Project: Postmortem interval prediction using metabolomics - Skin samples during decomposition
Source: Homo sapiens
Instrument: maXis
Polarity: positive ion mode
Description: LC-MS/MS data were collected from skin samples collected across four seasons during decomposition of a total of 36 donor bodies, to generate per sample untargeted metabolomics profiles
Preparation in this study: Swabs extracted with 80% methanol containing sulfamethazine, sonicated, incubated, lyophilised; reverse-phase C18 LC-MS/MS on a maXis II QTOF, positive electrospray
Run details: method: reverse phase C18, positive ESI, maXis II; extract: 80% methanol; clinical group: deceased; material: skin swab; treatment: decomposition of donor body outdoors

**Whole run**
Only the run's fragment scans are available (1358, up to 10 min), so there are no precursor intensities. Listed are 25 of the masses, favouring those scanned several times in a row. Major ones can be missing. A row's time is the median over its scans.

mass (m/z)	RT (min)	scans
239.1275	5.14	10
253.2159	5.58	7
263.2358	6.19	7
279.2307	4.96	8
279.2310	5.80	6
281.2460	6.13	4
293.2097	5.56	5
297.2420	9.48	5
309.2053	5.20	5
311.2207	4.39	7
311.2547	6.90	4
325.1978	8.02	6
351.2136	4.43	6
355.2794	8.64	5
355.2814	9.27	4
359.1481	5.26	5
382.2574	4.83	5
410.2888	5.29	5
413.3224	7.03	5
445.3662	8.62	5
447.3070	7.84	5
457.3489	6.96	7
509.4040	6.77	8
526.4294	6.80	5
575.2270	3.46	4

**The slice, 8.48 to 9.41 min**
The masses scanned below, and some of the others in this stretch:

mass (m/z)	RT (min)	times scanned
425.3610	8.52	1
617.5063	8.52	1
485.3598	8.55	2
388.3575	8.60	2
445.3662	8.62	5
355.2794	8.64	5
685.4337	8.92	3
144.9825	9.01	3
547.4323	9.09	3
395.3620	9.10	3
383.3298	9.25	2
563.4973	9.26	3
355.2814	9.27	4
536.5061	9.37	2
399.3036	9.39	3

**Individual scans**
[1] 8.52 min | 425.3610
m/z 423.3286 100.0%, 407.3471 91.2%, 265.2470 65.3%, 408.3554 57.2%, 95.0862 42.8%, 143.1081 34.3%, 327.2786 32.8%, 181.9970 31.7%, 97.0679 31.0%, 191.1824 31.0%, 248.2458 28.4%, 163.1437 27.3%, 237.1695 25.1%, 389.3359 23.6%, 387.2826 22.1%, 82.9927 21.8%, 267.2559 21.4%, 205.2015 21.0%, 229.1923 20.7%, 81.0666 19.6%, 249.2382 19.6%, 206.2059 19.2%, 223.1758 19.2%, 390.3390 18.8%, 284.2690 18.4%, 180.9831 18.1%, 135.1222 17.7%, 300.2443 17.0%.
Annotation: Ion formula probably C26H49O4+. A better scan would help confirm this. Much of the strong signal is not assigned to this ion.

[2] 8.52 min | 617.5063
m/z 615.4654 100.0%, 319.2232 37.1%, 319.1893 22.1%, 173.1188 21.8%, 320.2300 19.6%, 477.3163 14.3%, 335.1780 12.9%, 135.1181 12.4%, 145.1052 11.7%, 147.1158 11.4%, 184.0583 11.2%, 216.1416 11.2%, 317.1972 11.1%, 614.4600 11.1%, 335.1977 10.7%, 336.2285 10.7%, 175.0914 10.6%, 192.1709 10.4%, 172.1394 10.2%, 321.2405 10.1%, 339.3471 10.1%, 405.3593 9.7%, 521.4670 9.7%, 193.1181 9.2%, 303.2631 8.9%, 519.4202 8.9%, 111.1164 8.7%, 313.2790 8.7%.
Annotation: By mass alone: 135.1181 C10H15+, 111.1164 C8H15+.

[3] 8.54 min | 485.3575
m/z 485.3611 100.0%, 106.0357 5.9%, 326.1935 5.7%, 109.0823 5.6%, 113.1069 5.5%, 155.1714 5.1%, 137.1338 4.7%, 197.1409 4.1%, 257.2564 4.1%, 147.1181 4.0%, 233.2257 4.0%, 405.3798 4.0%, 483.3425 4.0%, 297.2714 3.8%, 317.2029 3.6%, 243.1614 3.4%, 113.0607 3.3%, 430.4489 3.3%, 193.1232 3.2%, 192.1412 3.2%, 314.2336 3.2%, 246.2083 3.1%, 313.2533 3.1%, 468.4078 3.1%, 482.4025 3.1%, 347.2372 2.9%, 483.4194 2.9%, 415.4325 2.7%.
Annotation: Ion formula probably C29H50NaO4+. This ion alone may not settle the call.

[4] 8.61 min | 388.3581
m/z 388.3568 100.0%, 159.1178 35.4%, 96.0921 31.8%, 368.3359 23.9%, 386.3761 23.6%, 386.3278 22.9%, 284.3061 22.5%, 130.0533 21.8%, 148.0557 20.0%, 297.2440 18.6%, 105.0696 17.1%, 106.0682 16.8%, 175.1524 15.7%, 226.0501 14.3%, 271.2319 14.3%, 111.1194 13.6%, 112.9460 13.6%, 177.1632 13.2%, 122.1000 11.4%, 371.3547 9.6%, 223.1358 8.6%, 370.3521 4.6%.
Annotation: Ion formula C26H46NO+; adduct and structure open. A better scan would help confirm this.

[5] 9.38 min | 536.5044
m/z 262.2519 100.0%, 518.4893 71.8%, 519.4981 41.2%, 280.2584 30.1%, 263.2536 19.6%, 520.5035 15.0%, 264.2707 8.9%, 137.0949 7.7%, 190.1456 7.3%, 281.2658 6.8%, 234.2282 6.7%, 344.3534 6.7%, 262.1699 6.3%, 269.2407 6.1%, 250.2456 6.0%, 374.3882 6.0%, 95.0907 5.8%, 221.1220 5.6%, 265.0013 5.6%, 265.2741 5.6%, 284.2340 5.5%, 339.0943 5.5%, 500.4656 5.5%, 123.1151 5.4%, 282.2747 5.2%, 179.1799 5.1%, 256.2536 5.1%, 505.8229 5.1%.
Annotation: Likely formula C34H65NO3 ([M+H]+, ion C34H66NO3+). Likely class: Sphingolipids.
Fragment ions:
- 518.4893 C34H64NO2+ (loss of H2O)
- 344.3534 C21H46NO2+
- 264.2707 C18H34N+
- 262.2519 C18H32N+
- 190.1456 C9H20NO3+
- 179.1799 C13H23+
- 137.0949 C9H13O+
- 123.1151 C9H15+

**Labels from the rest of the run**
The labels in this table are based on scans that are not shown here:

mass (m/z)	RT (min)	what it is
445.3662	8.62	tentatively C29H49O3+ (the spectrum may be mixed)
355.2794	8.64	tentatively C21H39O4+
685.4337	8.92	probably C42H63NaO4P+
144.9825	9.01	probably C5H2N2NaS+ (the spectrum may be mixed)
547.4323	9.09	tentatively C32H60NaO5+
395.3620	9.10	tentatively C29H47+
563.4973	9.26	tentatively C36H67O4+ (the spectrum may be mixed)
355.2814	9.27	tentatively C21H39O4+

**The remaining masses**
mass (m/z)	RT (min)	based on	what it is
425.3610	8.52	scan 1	tentatively C26H49O4+ (the spectrum may be mixed)
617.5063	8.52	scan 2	unknown
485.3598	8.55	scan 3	tentatively C29H50NaO4+
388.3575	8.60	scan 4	probably C26H46NO+
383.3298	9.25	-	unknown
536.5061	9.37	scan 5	probably C34H65NO3 [M+H]+
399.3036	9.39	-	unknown